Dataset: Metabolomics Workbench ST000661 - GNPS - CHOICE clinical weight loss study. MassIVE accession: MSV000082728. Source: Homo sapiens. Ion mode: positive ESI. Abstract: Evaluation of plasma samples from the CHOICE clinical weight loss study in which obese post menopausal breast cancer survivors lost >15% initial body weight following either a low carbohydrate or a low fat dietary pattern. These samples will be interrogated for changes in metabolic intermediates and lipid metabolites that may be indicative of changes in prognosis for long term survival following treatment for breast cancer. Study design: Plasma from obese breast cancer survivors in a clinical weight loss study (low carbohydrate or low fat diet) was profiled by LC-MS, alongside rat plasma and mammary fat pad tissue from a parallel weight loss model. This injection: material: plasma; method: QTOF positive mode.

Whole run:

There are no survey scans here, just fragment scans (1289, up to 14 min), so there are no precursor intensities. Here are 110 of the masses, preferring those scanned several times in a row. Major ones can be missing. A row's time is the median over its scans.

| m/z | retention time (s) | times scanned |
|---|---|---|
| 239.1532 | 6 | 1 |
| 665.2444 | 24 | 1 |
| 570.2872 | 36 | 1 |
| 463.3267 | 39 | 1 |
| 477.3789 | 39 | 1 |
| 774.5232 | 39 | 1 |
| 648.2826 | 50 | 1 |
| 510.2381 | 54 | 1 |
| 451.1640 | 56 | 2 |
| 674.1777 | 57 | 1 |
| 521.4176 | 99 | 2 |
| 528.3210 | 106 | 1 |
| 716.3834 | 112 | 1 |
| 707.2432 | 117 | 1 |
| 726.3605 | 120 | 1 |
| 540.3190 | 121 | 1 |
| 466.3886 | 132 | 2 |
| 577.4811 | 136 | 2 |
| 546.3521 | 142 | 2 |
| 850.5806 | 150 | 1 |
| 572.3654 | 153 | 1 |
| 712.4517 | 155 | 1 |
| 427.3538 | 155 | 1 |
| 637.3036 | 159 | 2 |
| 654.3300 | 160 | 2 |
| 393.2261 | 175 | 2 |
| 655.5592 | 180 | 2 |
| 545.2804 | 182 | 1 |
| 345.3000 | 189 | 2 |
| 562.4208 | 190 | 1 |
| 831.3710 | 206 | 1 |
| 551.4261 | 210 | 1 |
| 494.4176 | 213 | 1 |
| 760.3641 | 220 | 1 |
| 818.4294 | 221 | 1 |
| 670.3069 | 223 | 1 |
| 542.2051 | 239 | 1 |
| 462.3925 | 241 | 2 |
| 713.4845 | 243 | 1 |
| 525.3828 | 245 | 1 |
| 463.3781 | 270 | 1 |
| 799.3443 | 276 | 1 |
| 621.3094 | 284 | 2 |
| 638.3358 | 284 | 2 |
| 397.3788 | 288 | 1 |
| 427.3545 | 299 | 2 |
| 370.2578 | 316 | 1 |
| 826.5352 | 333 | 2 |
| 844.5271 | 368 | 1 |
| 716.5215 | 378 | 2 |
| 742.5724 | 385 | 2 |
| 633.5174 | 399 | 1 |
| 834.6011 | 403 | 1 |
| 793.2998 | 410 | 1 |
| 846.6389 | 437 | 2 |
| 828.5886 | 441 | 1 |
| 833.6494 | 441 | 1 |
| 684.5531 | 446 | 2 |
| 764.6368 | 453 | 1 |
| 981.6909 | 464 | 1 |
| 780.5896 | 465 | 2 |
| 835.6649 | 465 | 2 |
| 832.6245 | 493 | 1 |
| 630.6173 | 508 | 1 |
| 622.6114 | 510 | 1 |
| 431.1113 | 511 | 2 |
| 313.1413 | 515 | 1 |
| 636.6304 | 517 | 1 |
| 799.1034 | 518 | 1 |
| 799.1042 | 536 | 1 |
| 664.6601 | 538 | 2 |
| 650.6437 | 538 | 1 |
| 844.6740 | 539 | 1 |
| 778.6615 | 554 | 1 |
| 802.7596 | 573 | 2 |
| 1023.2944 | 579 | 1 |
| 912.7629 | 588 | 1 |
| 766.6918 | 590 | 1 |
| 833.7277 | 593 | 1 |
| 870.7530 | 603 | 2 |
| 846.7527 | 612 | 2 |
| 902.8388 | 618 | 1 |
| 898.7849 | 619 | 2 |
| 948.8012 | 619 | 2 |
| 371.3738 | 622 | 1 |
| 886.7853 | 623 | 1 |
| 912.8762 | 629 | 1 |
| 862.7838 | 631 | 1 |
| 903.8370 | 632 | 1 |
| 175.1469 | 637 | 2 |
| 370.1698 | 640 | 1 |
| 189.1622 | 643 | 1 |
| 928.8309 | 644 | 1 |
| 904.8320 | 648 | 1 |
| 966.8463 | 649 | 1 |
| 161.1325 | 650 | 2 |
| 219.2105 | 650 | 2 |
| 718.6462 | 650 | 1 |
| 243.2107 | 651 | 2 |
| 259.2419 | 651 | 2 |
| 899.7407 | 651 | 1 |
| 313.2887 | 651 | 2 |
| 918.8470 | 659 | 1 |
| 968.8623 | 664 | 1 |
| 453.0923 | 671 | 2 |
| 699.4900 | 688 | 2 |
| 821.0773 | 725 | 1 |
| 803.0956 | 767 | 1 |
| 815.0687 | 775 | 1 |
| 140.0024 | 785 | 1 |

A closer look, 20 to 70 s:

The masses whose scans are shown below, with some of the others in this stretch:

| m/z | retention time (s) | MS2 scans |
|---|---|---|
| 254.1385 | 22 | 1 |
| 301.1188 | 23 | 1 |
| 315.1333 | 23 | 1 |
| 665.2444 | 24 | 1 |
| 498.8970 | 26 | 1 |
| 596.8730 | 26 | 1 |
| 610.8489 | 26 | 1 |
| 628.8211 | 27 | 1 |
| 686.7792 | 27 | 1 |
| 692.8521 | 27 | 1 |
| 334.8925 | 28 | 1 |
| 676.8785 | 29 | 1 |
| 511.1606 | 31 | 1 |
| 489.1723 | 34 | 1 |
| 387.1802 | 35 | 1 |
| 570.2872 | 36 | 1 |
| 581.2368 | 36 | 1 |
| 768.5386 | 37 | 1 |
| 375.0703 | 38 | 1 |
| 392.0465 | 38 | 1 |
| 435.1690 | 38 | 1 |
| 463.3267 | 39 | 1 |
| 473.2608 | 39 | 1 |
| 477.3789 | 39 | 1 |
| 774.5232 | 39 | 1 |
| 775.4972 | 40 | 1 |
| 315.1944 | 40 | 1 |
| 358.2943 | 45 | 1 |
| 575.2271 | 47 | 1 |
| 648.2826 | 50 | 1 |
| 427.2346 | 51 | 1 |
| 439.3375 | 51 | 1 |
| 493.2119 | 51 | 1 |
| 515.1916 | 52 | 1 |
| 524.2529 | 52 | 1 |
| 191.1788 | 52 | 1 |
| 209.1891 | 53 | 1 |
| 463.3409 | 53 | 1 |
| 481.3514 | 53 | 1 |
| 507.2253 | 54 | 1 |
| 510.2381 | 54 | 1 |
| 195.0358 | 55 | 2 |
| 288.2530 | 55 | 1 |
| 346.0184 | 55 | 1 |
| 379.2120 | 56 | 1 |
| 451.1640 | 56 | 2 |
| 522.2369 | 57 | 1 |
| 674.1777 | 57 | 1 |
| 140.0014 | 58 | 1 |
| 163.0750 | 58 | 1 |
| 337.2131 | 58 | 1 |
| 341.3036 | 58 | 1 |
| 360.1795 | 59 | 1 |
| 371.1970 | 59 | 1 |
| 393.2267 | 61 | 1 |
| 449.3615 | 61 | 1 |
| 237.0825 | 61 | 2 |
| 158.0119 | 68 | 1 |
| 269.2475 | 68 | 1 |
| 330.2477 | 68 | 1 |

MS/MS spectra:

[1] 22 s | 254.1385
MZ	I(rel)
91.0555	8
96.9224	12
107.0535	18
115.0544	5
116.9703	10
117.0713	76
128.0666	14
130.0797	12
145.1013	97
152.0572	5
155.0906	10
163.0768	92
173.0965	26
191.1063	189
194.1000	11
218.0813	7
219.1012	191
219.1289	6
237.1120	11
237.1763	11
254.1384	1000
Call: Candidate ion formulas, none certain: C13H20NO4+ 0.69. Under C13H20NO4+: fragments: 237.1120 C13H17O4+, 219.1012 C13H15O3+, 191.1063 C12H15O2+, 173.0965 C12H13O+, 145.1013 C11H13+. Neutral losses: H2O + NH3 to 219.1012, C3H9NO2 to 163.0768.

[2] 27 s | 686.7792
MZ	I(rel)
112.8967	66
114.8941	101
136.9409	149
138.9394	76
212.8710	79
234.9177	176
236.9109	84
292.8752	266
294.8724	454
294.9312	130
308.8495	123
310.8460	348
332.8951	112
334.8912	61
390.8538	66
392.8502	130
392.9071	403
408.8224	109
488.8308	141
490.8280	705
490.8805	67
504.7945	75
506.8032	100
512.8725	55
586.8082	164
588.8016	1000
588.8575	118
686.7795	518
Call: Likely inorganic or metal-containing ion.

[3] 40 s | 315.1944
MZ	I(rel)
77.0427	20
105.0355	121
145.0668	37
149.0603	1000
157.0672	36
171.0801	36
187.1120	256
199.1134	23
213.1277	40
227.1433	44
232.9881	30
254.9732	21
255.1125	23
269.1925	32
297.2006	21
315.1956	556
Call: Tentatively CC(C)c1ccc2c(c1)C(=O)CC1C(C)(C(=O)O)CCCC21C (C20H26O3, [M+H]+). This scan alone may not settle the call.
Annotated peaks: 149.0603 C9H9O2+; 187.1120 C13H15O+; 213.1277 C15H17O+; 227.1433 C16H19O+; 315.1956 C20H27O3+ precursor
Possible structures for C20H26O3 [M+H]+ (probability): CC(C)c1ccc2c(c1)C(=O)CC1C(C)(C(=O)O)CCCC21C: 0.63; CC(C)c1ccc2c(c1)CC(=O)C1C(C)(C(=O)O)CCCC21C: 0.05; CC(C)c1ccc2c(c1)C(=O)CC1(C)C(C(=O)O)CCCC21C: 0.04; CC(C)c1ccc2c(c1)C(=O)CC1C(C)(OC=O)CCCC21C: 0.03; not listed: 0.25

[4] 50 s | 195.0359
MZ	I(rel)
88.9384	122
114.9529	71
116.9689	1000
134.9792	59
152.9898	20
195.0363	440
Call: Likely inorganic or metal-containing ion.

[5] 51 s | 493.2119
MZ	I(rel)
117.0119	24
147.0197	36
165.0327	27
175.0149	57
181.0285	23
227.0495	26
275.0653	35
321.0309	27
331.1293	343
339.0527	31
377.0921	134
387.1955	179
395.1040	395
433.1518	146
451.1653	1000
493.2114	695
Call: Ion formula probably C22H39O8P2+. Another ion of the same compound would help confirm this.
Annotated peaks: 377.0921 C15H23O7P2+; 395.1040 C15H25O8P2+; 451.1653 C19H33O8P2+; 493.2114 C22H39O8P2+ precursor

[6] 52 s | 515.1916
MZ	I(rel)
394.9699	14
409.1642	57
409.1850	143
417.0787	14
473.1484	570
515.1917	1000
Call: Likely formula C22H38O8P2 ([M+Na]+, ion C22H38NaO8P2+). Another ion of the same compound would help confirm this.
Annotated peaks: 473.1484 C19H32NaO8P2+; 515.1917 C22H38NaO8P2+ precursor

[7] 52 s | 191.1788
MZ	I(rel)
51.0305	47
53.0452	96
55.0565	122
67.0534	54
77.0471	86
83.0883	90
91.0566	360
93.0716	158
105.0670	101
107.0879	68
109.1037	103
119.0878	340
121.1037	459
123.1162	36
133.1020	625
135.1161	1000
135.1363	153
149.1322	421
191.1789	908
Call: Ion formula C14H23+; adduct and structure open. This scan alone may not settle the call.
Annotated peaks: 67.0534 C5H7+; 133.1020 C10H13+; 135.1161 C10H15+; 149.1322 C11H17+; 191.1789 C14H23+ precursor

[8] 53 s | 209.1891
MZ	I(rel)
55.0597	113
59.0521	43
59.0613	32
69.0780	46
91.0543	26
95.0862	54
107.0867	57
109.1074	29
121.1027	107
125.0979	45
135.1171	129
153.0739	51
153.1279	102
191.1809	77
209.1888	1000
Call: Neutral losses: C4H8 to 153.1279. Small ions: 153.1279 C10H17O+, 135.1171 C10H15+, 95.0862 C7H11+.

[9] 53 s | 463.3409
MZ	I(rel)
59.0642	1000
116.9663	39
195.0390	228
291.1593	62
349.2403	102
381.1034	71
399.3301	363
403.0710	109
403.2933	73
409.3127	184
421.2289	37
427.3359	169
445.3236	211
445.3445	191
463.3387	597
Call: Ion formula C28H47O5+; adduct and structure open. This scan alone may not settle the call.

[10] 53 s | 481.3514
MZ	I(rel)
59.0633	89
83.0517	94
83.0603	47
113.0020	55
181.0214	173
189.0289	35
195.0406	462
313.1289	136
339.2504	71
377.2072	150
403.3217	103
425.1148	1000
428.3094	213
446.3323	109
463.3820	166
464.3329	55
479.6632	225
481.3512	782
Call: Ion formula probably C28H49O6+. Another ion of the same compound would help confirm this.

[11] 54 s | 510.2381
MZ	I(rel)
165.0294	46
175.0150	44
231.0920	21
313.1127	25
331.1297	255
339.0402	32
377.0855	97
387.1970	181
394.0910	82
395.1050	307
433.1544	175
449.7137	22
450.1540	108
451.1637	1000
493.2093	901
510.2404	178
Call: Comes out with scan 6, and the two masses fit one molecule, C22H38O8P2, as [M+Na]+ there and [M+NH4]+ here. That would make the ion C22H42NO8P2+.

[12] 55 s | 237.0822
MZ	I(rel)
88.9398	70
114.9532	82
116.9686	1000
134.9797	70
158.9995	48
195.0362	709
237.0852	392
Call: Likely inorganic or metal-containing ion.

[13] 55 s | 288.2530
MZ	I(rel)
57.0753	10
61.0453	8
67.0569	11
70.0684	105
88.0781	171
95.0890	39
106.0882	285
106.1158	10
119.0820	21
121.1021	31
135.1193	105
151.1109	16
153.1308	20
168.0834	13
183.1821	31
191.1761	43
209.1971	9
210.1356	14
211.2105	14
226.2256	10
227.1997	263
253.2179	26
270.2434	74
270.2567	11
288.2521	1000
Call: Neutral losses: H2O to 270.2434.

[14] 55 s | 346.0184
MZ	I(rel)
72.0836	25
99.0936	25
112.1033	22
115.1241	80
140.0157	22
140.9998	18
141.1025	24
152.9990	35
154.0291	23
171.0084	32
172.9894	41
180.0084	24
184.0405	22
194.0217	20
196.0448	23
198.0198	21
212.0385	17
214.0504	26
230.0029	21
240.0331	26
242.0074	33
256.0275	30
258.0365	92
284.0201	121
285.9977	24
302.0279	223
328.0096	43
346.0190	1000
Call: Likely metal adduct ion.

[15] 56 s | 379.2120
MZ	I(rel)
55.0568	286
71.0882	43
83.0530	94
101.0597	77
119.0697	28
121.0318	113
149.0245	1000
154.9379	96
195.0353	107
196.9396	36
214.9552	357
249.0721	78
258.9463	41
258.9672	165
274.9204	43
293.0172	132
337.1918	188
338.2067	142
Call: Ion formula probably C21H31O6+. This scan alone may not settle the call.

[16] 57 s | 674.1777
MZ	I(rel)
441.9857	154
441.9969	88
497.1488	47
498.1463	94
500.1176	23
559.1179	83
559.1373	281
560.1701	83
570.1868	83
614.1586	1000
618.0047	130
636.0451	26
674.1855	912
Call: Candidate ion formulas, none certain: C24H36NO21+ 0.25. Neutral losses: C2H4O2 to 614.1586.

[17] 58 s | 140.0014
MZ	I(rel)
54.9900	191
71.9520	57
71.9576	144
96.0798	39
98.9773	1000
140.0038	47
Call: Likely inorganic or metal-containing ion.

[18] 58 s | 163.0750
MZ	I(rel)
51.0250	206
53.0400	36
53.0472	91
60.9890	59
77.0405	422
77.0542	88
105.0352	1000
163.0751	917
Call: Ion formula C10H11O2+; adduct and structure open. This scan alone may not settle the call. Much of the strong signal is not assigned to this ion.

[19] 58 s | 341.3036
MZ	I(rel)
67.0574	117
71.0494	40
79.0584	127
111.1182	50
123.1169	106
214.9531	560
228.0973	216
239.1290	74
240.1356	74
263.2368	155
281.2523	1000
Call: Ion formula probably C21H41O3+. This scan alone may not settle the call.

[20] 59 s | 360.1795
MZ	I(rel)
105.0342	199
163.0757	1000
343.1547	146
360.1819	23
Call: [M+NH4]+ of C20H22O5; a weak lead is Di(propylene glycol) dibenzoate, CC(COCC(C)OC(=O)c1ccccc1)OC(=O)c1ccccc1 or something close to it.
Annotated peaks: 105.0342 C7H5O+; 163.0757 C10H11O2+; 343.1547 C20H23O5+; 360.1819 C20H26NO5+ precursor
Possible structures for C20H22O5 [M+NH4]+ (probability): Di(propylene glycol) dibenzoate, CC(COCC(C)OC(=O)c1ccccc1)OC(=O)c1ccccc1: 0.40; 3-(3-benzoyloxypropoxy)propyl benzoate, O=C(OCCCOCCCOC(=O)c1ccccc1)c1ccccc1: 0.08; 2-(2-benzoyloxypropoxy)propyl benzoate, CC(COC(=O)c1ccccc1)OCC(C)OC(=O)c1ccccc1: 0.04; 2-(1-benzoyloxypropan-2-yloxy)propyl benzoate, CC(COC(=O)c1ccccc1)OC(C)COC(=O)c1ccccc1: 0.03; not listed: 0.45

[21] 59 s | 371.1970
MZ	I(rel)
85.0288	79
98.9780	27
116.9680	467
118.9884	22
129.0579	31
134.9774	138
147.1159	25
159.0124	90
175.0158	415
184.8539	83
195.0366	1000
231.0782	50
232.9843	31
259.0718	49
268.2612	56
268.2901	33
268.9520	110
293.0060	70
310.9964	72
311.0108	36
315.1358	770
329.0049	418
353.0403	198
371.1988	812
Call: Neutral losses: C4H8 to 315.1358. Small ions: 85.0288 C4H5O2+.

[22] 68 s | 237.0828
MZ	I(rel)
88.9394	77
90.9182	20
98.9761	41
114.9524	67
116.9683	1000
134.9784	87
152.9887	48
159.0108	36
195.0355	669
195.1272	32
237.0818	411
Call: Likely inorganic or metal-containing ion.

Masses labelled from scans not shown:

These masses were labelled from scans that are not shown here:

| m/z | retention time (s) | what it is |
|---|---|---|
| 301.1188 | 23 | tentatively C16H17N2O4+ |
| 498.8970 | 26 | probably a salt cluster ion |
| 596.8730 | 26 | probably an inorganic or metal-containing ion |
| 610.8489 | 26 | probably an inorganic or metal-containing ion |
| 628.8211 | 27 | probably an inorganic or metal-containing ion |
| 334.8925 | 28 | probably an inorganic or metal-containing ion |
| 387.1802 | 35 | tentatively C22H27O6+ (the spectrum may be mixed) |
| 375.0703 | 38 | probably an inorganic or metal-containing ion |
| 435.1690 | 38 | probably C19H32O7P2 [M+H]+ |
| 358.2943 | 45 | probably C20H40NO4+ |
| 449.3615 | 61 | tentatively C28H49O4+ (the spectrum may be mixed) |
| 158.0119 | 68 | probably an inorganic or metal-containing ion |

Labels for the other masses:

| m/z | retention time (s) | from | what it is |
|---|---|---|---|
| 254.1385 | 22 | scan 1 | unknown |
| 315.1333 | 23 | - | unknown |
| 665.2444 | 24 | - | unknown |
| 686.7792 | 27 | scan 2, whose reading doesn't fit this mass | unknown |
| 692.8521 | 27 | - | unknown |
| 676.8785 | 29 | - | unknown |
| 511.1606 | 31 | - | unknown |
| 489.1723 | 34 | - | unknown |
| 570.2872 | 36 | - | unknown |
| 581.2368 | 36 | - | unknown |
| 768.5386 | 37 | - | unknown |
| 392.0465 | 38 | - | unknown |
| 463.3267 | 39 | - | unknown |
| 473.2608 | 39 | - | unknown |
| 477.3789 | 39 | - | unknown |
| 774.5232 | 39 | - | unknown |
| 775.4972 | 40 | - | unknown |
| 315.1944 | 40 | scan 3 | tentatively CC(C)c1ccc2c(c1)C(=O)CC1C(C)(C(=O)O)CCCC21C, C20H26O3 [M+H]+ |
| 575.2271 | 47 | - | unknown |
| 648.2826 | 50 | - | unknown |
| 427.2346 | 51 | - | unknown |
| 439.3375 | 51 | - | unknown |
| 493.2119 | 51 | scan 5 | tentatively C22H39O8P2+ |
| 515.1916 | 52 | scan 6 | probably C22H38O8P2 [M+Na]+ |
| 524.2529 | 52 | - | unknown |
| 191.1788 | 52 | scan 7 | probably C14H23+ |
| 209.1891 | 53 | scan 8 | unknown |
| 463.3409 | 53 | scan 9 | probably C28H47O5+ |
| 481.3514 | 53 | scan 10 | tentatively C28H49O6+ |
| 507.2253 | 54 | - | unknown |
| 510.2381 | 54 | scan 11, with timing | probably [M+NH4]+ of the molecule that gives 515.1916 (C22H38O8P2) |
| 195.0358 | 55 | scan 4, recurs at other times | probably an inorganic or metal-containing ion (perhaps background, or a peak's tail) |
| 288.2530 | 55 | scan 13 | unknown |
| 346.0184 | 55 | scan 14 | probably a metal adduct ion |
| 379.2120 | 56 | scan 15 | tentatively C21H31O6+ |
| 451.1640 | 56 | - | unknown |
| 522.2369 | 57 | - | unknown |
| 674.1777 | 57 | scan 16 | unknown |
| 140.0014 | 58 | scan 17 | probably an inorganic or metal-containing ion |
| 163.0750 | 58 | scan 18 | probably C10H11O2+ (the spectrum may be mixed) |
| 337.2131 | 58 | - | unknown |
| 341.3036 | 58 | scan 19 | tentatively C21H41O3+ |
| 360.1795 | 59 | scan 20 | tentatively Di(propylene glycol) dibenzoate or an isomer, C20H22O5 [M+NH4]+, usually a lab contaminant |
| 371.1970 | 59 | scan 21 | unknown |
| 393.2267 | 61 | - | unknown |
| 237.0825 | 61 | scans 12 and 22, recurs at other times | probably an inorganic or metal-containing ion (perhaps background, or a peak's tail) |
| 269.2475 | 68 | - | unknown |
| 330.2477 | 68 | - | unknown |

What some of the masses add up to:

- At 52 s, 2 masses probably come from one molecule, C22H38O8P2: 515.1916 [M+Na]+ and 510.2381 [M+NH4]+.